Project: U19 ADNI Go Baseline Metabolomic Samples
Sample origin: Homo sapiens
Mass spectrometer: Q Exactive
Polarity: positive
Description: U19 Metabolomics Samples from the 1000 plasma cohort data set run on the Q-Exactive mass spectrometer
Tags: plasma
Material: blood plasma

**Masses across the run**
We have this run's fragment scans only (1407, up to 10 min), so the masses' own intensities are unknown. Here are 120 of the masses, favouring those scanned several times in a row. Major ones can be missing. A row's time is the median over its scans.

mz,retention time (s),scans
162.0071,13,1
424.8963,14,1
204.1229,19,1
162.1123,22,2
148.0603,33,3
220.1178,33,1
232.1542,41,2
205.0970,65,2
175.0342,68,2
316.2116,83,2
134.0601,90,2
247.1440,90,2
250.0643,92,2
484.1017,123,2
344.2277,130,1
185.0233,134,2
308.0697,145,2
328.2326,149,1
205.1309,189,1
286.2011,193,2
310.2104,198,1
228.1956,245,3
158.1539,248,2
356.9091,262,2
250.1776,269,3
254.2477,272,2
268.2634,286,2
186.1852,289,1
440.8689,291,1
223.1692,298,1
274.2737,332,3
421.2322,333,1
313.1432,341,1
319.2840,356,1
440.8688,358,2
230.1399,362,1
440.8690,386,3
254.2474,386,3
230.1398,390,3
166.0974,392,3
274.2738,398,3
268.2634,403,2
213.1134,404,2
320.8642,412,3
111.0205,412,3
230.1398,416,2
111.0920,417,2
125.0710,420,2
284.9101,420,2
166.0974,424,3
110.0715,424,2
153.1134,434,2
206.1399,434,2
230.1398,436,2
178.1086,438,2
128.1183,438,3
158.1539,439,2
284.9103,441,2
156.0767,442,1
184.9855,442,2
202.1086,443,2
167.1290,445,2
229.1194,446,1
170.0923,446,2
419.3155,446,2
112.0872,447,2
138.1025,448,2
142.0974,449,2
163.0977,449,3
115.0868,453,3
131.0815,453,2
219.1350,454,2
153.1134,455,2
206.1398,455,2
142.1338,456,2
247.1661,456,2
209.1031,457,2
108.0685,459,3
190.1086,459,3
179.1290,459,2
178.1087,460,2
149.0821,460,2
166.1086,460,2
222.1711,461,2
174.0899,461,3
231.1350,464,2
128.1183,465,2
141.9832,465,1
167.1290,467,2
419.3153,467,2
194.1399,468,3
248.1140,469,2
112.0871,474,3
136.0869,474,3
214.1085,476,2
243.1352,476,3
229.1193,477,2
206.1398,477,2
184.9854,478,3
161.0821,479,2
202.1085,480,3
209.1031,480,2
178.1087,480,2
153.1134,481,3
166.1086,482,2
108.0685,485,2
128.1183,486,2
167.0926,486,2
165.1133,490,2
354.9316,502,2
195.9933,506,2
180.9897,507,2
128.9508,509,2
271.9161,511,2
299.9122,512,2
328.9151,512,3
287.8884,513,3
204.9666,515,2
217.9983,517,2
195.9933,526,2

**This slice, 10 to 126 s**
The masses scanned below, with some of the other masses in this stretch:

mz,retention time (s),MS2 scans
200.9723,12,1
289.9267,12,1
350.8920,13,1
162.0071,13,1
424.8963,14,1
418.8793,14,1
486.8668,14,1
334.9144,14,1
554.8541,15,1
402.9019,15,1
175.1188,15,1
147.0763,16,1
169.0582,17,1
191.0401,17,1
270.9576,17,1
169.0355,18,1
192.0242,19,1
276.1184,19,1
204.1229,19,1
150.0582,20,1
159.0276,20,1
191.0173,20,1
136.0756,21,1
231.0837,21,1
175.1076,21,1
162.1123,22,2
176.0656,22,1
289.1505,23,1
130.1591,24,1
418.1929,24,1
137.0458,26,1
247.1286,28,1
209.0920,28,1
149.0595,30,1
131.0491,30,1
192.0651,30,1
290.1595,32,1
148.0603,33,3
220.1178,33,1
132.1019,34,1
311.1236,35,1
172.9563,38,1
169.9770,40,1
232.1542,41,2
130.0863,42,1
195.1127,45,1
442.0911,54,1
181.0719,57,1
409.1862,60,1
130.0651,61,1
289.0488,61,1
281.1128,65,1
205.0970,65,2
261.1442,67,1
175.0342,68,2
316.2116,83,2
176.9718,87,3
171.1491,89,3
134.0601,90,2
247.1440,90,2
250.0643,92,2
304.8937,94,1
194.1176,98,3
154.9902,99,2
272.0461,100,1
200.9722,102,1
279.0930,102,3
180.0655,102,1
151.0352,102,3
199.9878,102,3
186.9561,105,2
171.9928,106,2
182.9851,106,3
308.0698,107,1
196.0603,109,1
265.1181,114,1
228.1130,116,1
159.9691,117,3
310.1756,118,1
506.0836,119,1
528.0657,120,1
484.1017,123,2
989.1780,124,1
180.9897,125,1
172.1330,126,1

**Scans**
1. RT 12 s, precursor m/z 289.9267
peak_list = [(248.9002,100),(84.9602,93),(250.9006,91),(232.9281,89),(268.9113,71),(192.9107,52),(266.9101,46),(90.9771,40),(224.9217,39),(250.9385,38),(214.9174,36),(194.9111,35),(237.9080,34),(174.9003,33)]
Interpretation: Likely inorganic or metal-containing ion. Estimated probability 0.80.

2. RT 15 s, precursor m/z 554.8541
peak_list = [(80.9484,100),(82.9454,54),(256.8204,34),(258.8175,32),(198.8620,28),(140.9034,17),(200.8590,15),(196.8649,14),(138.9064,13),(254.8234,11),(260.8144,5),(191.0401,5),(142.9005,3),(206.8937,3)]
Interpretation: Likely inorganic or metal-containing ion. Estimated probability 0.80.

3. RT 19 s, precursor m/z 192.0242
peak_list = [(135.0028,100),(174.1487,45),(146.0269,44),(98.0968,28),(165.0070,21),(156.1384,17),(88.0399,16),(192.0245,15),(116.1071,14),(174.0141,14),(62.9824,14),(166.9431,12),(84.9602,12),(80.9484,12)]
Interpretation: Losses from the precursor: H2O to 174.0141, C5H7NO3 to 62.9824.

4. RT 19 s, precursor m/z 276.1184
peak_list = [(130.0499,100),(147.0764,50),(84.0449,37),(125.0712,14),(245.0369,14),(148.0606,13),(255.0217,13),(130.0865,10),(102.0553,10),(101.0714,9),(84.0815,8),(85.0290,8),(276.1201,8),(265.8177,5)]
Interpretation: Ion formula C10H18N3O6+; adduct and structure open. Estimated probability 1.00. Likely class: Carboxylic acids and derivatives.
Peak assignments: m/z 276.1201 precursor | m/z 148.0606 C5H10NO4+ (C5H8N2O2 lost) | m/z 147.0764 C5H11N2O3+ (C5H7NO3 lost) | m/z 130.0865 C6H12NO2+ (C4H6N2O4 lost) | m/z 130.0499 C5H8NO3+ (C5H10N2O3 lost) | m/z 125.0712 C6H9N2O+ (C4H9NO5 lost) | m/z 102.0553 C4H8NO2+ (C6H10N2O4 lost) | m/z 101.0714 C4H9N2O+ (C6H9NO5 lost) | m/z 85.0290 C4H5O2+ (C6H13N3O4 lost) | m/z 84.0815 C5H10N+ (C5H8N2O6 lost) | m/z 84.0449 C4H6NO+ (C6H12N2O5 lost)

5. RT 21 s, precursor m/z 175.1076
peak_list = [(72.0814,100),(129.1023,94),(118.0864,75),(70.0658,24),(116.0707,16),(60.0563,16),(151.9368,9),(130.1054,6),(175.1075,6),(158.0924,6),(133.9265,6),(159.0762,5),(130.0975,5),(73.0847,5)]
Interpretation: Level 2: Gly-Val | C7H14N2O3 | [M+H]+ | CC(C)C(NC(=O)CN)C(=O)O.
Peak assignments: m/z 175.1075 precursor | m/z 159.0762 C6H11N2O3+ (CH4 lost) | m/z 129.1023 C6H13N2O+ (CH2O2 lost) | m/z 118.0864 C5H12NO2+ (piece *NC(C(=O)O)C(C)C) | m/z 116.0707 C5H10NO2+ (piece *NC(C(=O)O)C(C)C) | m/z 72.0814 C4H10N+ valine immonium | m/z 70.0658 C4H8N+ (C3H7NO3 lost)

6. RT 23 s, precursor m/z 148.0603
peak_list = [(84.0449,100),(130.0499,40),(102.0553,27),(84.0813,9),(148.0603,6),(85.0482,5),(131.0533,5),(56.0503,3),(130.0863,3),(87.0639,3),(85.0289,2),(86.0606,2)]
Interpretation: [M+H]+, C5H9NO4, OC(=O)CCC(N)C(=O)O, glutamic acid [level 2]. Class: Organic acids and derivatives > Carboxylic acids and derivatives.
Peak assignments: m/z 148.0603 precursor | m/z 130.0499 C5H8NO3+ (H2O lost) | m/z 102.0553 C4H8NO2+ (CH2O2 lost) | m/z 85.0289 C4H5O2+ (CH5NO2 lost) | m/z 84.0449 C4H6NO+ (CH2O2 + H2O lost) | m/z 56.0503 C3H6N+ (C2H4O4 lost)

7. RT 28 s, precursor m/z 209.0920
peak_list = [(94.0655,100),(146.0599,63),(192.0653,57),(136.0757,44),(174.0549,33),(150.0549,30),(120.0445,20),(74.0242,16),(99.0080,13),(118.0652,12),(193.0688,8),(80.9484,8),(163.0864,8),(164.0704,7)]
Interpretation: [M+H]+ of Kynurenine (C10H12N2O3); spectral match. Nc1ccccc1C(=O)CC(N)C(=O)O.
Peak assignments: m/z 192.0653 C10H10NO3+ (NH3 lost) | m/z 174.0549 C10H8NO2+ (H2O + NH3 lost) | m/z 164.0704 C9H10NO2+ (CH3NO lost) | m/z 163.0864 C9H11N2O+ (CH2O2 lost) | m/z 150.0549 C8H8NO2+ (C2H5NO lost) | m/z 146.0599 C9H8NO+ (CH5NO2 lost) | m/z 136.0757 C8H10NO+ (piece *CC(=O)c1ccccc1N) | m/z 120.0445 C7H6NO+ (piece *C(=O)c1ccccc1N) | m/z 118.0652 C8H8N+ (C2H5NO3 lost) | m/z 99.0080 C4H3O3+ (C6H10N2 lost) | m/z 94.0655 C6H8N+ (piece *c1ccccc1N) | m/z 74.0242 C2H4NO2+ (C8H9NO lost)

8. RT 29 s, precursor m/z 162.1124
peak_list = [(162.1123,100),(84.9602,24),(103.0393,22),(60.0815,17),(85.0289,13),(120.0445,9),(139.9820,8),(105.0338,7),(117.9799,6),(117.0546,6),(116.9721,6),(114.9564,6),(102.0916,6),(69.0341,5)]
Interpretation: Ion formula C7H16NO3+; adduct and structure open.

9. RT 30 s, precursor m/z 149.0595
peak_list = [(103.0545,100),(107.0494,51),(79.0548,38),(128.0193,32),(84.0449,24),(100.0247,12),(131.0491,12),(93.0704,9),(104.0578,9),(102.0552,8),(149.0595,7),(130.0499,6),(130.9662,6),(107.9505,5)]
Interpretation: C9H9O2+; most likely C9H8O2 as [M+H]+. No structure assigned. Estimated probability 0.97.
Peak assignments: m/z 149.0595 precursor | m/z 131.0491 C9H7O+ (H2O lost) | m/z 107.0494 C7H7O+ (C2H2O lost) | m/z 103.0545 C8H7+ (CH2O2 lost) | m/z 93.0704 C7H9+ (C2O2 lost) | m/z 79.0548 C6H7+ (C3H2O2 lost)

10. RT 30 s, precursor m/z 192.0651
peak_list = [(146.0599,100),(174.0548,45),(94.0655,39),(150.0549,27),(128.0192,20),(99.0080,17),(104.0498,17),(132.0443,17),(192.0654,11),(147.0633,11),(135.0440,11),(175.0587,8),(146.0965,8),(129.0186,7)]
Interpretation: Appears at about the same time as scan 7, and the two masses fit one molecule, C10H12N2O3, as [M+H]+ there and [M+H-NH3]+ here. The ion is then C10H10NO3+.
Peak assignments: m/z 192.0654 precursor | m/z 174.0548 C10H8NO2+ (H2O lost) | m/z 150.0549 C8H8NO2+ (C2H2O lost) | m/z 146.0599 C9H8NO+ (CH2O2 lost) | m/z 135.0440 C8H7O2+ (C2H3NO lost) | m/z 132.0443 C8H6NO+ (C2H4O2 lost) | m/z 104.0498 C7H6N+ (C3H4O3 lost) | m/z 99.0080 C4H3O3+ (C6H7N lost) | m/z 94.0655 C6H8N+ (C4H2O3 lost)

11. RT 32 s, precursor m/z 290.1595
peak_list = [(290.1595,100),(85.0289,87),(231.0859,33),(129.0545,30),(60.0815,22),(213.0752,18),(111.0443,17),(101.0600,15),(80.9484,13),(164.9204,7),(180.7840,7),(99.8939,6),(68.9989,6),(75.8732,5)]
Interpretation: Lipid: CAR 6:1;O2 (C13H23NO6, [M+H]+).
Peak assignments: m/z 290.1595 precursor | m/z 231.0859 C10H15O6+ (C3H9N lost) | m/z 213.0752 C10H13O5+ | m/z 129.0545 C6H9O3+ (C7H15NO3 lost) | m/z 111.0443 C6H7O2+ (C7H17NO4 lost) | m/z 101.0600 C5H9O2+ (C8H15NO4 lost) | m/z 85.0289 C4H5O2+ | m/z 60.0815 C3H10N+

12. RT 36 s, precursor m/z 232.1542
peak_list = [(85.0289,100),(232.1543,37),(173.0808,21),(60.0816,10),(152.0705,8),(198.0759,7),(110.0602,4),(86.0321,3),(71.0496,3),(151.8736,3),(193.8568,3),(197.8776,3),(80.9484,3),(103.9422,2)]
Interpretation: C11H21NO4, seen as [M+H]+: CAR 4:0.
Peak assignments: m/z 232.1543 precursor | m/z 173.0808 C8H13O4+ (C3H9N lost) | m/z 85.0289 C4H5O2+ (C7H17NO2 lost) | m/z 71.0496 C4H7O+ (C7H15NO3 lost) | m/z 60.0816 C3H10N+ (C8H12O4 lost)

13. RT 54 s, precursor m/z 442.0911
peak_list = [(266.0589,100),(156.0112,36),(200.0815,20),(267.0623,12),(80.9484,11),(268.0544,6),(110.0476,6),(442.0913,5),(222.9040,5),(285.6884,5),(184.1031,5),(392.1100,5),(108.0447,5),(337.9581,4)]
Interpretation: [M+H]+ of C17H19N3O9S; a weak lead is Nc1ccc(S(=O)(=O)Nc2ccc(OC3OC(C(=O)O)C(O)C(O)C3O)cn2)cc1 or something close to it. Estimated probability 0.67.
Peak assignments: m/z 442.0913 precursor | m/z 392.1100 C17H18N3O8+ (H2OS lost) | m/z 268.0544 C14H10N3OS+ | m/z 266.0589 C11H12N3O3S+ (C6H8O6 lost) | m/z 200.0815 C11H10N3O+ | m/z 156.0112 C6H6NO2S+ | m/z 108.0447 C6H6NO+

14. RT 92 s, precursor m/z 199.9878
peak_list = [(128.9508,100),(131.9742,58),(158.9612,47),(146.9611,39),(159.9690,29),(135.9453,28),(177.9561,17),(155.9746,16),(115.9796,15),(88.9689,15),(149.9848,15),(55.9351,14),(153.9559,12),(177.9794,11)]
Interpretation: Likely inorganic or metal-containing ion. Estimated probability 0.80.

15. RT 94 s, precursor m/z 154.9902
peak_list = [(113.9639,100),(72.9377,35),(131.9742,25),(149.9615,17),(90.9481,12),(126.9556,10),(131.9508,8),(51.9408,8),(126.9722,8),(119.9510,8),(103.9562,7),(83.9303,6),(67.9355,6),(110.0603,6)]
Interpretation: Likely inorganic or metal-containing ion. Estimated probability 0.80.

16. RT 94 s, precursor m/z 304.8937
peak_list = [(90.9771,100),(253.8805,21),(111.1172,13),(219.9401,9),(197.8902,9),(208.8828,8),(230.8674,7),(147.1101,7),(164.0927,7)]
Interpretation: Likely inorganic or metal-containing ion. Estimated probability 0.80.

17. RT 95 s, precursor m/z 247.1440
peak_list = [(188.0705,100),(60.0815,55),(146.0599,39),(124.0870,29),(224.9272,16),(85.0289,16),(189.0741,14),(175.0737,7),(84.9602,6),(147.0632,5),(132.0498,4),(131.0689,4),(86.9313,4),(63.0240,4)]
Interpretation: Ion formula C14H19N2O2+; adduct and structure open. This scan alone may not settle the call. Estimated probability 0.98.
Peak assignments: m/z 188.0705 C11H10NO2+ (C3H9N lost) | m/z 146.0599 C9H8NO+ (C5H11NO lost) | m/z 85.0289 C4H5O2+ (C10H14N2 lost) | m/z 60.0815 C3H10N+ (C11H9NO2 lost)

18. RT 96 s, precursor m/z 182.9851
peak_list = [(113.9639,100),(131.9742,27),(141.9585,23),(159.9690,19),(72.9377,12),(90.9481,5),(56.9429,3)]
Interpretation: Likely inorganic or metal-containing ion. Estimated probability 0.80.

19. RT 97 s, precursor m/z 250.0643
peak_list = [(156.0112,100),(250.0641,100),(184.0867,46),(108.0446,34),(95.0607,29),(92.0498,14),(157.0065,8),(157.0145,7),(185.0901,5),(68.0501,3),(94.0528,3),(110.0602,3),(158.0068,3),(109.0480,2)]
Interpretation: [M+H]+ of Sulfapyridine (C11H11N3O2S); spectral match. Nc1ccc(S(=O)(=O)Nc2ccccn2)cc1. Class: Benzenoids / Benzene and substituted derivatives.
Peak assignments: m/z 250.0641 precursor | m/z 184.0867 C11H10N3+ (H2O2S lost) | m/z 157.0065 C5H5N2O2S+ (piece *S(=O)(=O)Nc1ccccn1) | m/z 156.0112 C6H6NO2S+ (piece *S(=O)(=O)c1ccc(N)cc1) | m/z 108.0446 C6H6NO+ (C5H6N2OS lost) | m/z 95.0607 C5H7N2+ (piece *Nc1ccccn1) | m/z 92.0498 C6H6N+ (piece *c1ccc(N)cc1)

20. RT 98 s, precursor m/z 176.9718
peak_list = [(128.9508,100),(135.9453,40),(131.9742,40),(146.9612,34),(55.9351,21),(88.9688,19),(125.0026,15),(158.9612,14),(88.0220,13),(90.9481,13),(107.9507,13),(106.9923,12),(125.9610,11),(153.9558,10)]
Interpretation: Likely inorganic or metal-containing ion. Estimated probability 0.80.

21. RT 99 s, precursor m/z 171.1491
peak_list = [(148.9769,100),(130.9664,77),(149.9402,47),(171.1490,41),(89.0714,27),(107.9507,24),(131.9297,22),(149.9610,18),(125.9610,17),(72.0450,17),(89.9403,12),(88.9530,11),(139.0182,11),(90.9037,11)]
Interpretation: Best ion formula, uncertain: C9H19N2O+. Much of the strong signal is not assigned to this ion.

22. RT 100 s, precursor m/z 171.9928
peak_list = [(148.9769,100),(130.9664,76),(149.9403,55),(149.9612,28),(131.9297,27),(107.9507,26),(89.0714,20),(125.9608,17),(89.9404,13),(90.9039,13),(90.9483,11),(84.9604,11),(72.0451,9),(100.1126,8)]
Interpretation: Likely inorganic or metal-containing ion. Estimated probability 0.80.

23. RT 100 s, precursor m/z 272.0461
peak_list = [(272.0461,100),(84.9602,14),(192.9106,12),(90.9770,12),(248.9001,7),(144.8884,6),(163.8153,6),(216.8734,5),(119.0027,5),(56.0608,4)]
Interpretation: Ion formula C11H11N3NaO2S+; adduct and structure open. Another ion of the same compound would help confirm this.

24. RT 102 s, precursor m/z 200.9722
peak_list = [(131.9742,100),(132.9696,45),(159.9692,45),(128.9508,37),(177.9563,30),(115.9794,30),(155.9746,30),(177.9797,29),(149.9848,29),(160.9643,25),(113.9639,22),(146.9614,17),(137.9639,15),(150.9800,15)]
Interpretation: Likely iron adduct ion: FeC5H7NO4+. Estimated probability 0.97.

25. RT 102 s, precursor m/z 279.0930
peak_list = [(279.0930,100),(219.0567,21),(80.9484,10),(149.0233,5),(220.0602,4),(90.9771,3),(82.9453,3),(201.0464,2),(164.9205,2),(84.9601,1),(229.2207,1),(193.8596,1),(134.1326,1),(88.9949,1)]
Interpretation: Ion formula C18H16OP+; adduct and structure open. This scan alone may not settle the call.

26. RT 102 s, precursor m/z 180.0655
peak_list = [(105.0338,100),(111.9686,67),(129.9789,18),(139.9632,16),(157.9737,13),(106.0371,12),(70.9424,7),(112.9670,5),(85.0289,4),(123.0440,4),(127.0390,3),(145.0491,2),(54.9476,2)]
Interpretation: Ion formula C9H10NO3+; adduct and structure open. Much of the strong signal is not assigned to this ion.

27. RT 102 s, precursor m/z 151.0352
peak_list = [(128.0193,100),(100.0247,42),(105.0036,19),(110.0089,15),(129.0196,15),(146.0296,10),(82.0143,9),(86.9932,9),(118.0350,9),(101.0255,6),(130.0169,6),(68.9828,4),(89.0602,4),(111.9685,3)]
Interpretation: Likely magnesium adduct ion: MgC5H7N2O2+. Estimated probability 0.79.

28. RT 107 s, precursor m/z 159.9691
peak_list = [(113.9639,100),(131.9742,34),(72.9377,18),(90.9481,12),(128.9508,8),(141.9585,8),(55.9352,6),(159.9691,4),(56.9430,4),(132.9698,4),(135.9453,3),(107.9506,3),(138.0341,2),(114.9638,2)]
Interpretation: Likely inorganic or metal-containing ion. Estimated probability 0.80.

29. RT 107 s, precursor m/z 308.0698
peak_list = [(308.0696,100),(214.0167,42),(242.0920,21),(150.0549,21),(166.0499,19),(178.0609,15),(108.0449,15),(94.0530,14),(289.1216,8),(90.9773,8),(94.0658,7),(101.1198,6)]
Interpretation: C13H14N3O4S+; most likely C13H13N3O4S as [M+H]+. No structure assigned. Estimated probability 0.96. Likely class: Benzene and substituted derivatives.
Candidates for C13H13N3O4S [M+H]+, with the chance of each: O=C(CO)Nc1ccc(S(=O)(=O)Nc2ccccn2)cc1 (in silico): 0.22 | something else: 0.78
Peak assignments: m/z 308.0696 precursor | m/z 242.0920 C13H12N3O2+ (H2O2S lost) | m/z 214.0167 C8H8NO4S+ (C5H6N2 lost) | m/z 178.0609 C8H8N3O2+ (C5H6O2S lost) | m/z 166.0499 C8H8NO3+ (C5H6N2OS lost) | m/z 150.0549 C8H8NO2+ (C5H6N2O2S lost) | m/z 108.0449 C6H6NO+ | m/z 94.0658 C6H8N+ | m/z 94.0530 C5H6N2+•

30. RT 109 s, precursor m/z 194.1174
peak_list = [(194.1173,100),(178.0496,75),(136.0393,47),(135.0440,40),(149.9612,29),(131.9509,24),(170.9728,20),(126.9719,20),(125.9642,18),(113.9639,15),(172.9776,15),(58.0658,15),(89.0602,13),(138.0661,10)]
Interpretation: Ion formula C11H16NO2+; adduct and structure open. This scan alone may not settle the call.

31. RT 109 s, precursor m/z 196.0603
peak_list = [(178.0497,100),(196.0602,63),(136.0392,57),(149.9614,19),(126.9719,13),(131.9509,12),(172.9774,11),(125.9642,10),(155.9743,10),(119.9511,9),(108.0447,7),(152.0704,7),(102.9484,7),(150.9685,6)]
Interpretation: [M+H]+ of C9H9NO4; best candidate, uncertain: N-Acetyl Mesalazine, CC(=O)Nc1ccc(O)c(C(=O)O)c1. Estimated probability 0.55.
Candidates for C9H9NO4 [M+H]+, with the chance of each: N-Acetyl Mesalazine, CC(=O)Nc1ccc(O)c(C(=O)O)c1: 0.55 | something else: 0.45
Peak assignments: m/z 196.0602 precursor | m/z 178.0497 C9H8NO3+ (H2O lost) | m/z 152.0704 C8H10NO2+ (CO2 lost) | m/z 136.0392 C7H6NO2+ (C2H4O2 lost) | m/z 108.0447 C6H6NO+ (C3H4O3 lost)

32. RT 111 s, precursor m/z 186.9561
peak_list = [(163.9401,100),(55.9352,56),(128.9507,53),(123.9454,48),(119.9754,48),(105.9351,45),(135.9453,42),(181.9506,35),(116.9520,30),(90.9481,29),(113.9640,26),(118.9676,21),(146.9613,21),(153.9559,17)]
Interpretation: Likely inorganic or metal-containing ion. Estimated probability 0.80.

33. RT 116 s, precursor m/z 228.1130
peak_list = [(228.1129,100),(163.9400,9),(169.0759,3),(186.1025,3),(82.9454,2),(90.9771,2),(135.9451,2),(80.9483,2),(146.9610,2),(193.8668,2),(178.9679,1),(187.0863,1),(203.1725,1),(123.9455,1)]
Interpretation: Best ion formula, uncertain: C13H14N3O+. The call may need more than this one scan.

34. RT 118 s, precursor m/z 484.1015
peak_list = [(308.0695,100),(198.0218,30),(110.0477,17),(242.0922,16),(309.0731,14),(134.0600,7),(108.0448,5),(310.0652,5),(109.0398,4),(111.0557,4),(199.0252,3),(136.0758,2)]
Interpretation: C19H22N3O10S+; most likely C19H21N3O10S as [M+H]+. No structure assigned. Estimated probability 0.97. Likely class: Organooxygen compounds.
Peak assignments: m/z 310.0652 C16H12N3O2S+ | m/z 308.0695 C13H14N3O4S+ (C6H8O6 lost) | m/z 242.0922 C13H12N3O2+ | m/z 198.0218 C8H8NO3S+ | m/z 134.0600 C8H8NO+ | m/z 111.0557 C5H7N2O+ | m/z 110.0477 C5H6N2O+• | m/z 109.0398 C5H5N2O+ | m/z 108.0448 C6H6NO+

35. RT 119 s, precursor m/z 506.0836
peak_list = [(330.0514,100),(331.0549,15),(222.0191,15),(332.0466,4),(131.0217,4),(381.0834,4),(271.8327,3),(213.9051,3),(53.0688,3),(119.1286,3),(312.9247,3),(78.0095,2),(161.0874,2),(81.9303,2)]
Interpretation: Elutes with scan 34, and the two masses fit one molecule, C19H21N3O10S, as [M+H]+ there and [M+Na]+ here. So this ion is probably C19H21N3NaO10S+.

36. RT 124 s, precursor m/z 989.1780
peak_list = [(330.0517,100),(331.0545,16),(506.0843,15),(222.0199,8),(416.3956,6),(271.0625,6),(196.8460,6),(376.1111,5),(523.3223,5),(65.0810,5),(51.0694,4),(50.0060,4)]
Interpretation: C38H42N6NaO20S2+; most likely C19H21N3O10S as [2M+Na]+. No structure assigned. Estimated probability 0.91. Likely class: Organooxygen compounds. Another ion of the same compound would help confirm this.

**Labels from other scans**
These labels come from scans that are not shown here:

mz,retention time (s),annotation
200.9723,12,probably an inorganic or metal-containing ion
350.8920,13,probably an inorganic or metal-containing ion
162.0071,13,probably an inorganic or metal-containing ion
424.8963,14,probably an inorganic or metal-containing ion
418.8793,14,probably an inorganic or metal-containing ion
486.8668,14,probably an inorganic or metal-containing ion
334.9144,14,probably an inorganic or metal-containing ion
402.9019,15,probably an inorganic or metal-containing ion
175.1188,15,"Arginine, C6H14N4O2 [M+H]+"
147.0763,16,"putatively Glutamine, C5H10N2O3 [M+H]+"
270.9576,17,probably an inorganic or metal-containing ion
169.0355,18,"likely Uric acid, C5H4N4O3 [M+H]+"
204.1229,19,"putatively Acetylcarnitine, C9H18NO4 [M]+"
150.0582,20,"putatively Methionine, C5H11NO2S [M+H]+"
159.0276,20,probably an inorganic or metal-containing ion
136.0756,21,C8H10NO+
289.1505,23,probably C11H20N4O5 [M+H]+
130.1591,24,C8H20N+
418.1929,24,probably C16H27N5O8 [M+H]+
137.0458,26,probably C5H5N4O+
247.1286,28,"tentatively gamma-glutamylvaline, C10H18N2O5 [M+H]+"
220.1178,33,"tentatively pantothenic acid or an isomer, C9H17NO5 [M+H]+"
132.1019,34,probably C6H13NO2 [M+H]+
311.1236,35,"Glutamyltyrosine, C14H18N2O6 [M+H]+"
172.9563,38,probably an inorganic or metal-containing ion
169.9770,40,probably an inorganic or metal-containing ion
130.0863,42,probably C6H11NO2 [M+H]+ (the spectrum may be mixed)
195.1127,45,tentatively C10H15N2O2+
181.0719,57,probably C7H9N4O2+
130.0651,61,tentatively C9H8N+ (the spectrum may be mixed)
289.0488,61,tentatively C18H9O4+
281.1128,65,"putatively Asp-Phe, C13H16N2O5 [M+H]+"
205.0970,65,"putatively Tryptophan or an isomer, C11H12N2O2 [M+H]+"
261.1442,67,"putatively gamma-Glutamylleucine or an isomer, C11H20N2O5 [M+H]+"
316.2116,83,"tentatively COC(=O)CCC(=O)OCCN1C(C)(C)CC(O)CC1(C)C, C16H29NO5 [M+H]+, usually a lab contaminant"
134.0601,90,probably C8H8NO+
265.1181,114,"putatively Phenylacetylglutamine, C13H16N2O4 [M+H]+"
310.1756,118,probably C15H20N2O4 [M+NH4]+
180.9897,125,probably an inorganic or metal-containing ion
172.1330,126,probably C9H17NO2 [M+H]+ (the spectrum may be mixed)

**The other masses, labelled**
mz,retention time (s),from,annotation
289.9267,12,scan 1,probably an inorganic or metal-containing ion
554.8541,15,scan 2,probably an inorganic or metal-containing ion
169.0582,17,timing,probably [M+Na]+ of the molecule that gives 147.0763 (putatively Glutamine)
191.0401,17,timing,probably [M+2Na-H]+ of the molecule that gives 147.0763 (putatively Glutamine)
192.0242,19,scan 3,unassigned
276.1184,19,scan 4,C10H18N3O6+
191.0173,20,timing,probably [M+Na]+ of the molecule that gives 169.0355 (likely Uric acid)
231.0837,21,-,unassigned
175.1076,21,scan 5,"putatively Gly-Val, C7H14N2O3 [M+H]+"
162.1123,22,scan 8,probably C7H16NO3+
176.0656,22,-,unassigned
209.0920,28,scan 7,"putatively Kynurenine, C10H12N2O3 [M+H]+"
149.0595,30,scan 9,probably C9H8O2 [M+H]+
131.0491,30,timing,probably [M+H-H2O]+ of the molecule that gives 149.0595 (C9H8O2)
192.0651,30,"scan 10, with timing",probably [M+H-NH3]+ of the molecule that gives 209.0920 (putatively Kynurenine)
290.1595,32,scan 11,"CAR 6:1;O2, C13H23NO6 [M+H]+"
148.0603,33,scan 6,"putatively glutamic acid, C5H9NO4 [M+H]+"
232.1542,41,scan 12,"putatively CAR 4:0, C11H21NO4 [M+H]+"
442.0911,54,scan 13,"tentatively Nc1ccc(S(=O)(=O)Nc2ccc(OC3OC(C(=O)O)C(O)C(O)C3O)cn2)cc1 or an isomer, C17H19N3O9S [M+H]+"
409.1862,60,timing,probably [2M+H]+ of the molecule that gives 205.0970 (putatively Tryptophan or an isomer)
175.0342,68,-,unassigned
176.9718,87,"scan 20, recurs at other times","probably an inorganic or metal-containing ion (perhaps background, or a peak's tail)"
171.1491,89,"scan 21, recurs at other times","tentatively C9H19N2O+ (the spectrum may be mixed) (perhaps background, or a peak's tail)"
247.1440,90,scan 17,probably C14H19N2O2+
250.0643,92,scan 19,"putatively Sulfapyridine, C11H11N3O2S [M+H]+, often an added standard"
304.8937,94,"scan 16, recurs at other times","probably an inorganic or metal-containing ion (perhaps background, or a peak's tail)"
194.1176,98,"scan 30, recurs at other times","probably C11H16NO2+ (perhaps background, or a peak's tail)"
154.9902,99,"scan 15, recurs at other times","probably an inorganic or metal-containing ion (perhaps background, or a peak's tail)"
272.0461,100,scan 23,probably C11H11N3NaO2S+
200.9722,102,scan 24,probably an iron adduct ion
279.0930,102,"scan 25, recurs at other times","probably C18H16OP+ (perhaps background, or a peak's tail)"
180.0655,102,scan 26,probably C9H10NO3+ (the spectrum may be mixed)
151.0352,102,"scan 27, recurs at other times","probably a magnesium adduct ion (perhaps background, or a peak's tail)"
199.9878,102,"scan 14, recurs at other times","probably an inorganic or metal-containing ion (perhaps background, or a peak's tail)"
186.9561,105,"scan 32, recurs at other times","probably an inorganic or metal-containing ion (perhaps background, or a peak's tail)"
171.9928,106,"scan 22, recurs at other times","probably an inorganic or metal-containing ion (perhaps background, or a peak's tail)"
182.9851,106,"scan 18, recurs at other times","probably an inorganic or metal-containing ion (perhaps background, or a peak's tail)"
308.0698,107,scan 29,probably C13H13N3O4S [M+H]+
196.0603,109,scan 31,"tentatively N-Acetyl Mesalazine, C9H9NO4 [M+H]+"
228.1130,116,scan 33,tentatively C13H14N3O+
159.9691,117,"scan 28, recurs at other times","probably an inorganic or metal-containing ion (perhaps background, or a peak's tail)"
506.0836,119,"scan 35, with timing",probably [M+Na]+ of the molecule that gives 484.1017 (C19H21N3O10S)
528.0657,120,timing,probably [M+2Na-H]+ of the molecule that gives 484.1017 (C19H21N3O10S)
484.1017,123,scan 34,probably C19H21N3O10S [M+H]+
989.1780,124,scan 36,probably C19H21N3O10S [2M+Na]+

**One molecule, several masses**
- At 16 s, 3 masses probably come from one molecule, putatively Glutamine (C5H10N2O3): 147.0763 [M+H]+, 169.0582 [M+Na]+ and 191.0401 [M+2Na-H]+.
- At 18 s, 2 masses probably come from one molecule, likely Uric acid (C5H4N4O3): 169.0355 [M+H]+ and 191.0173 [M+Na]+.
- At 28 s, 2 masses probably come from one molecule, putatively Kynurenine (C10H12N2O3): 209.0920 [M+H]+ and 192.0651 [M+H-NH3]+.
- At 30 s, 2 masses probably come from one molecule, C9H8O2: 149.0595 [M+H]+ and 131.0491 [M+H-H2O]+.
- At 65 s, 2 masses probably come from one molecule, putatively Tryptophan or an isomer (C11H12N2O2): 205.0970 [M+H]+ and 409.1862 [2M+H]+.
- At 123 s, 3 masses probably come from one molecule, C19H21N3O10S: 484.1017 [M+H]+, 506.0836 [M+Na]+ and 528.0657 [M+2Na-H]+.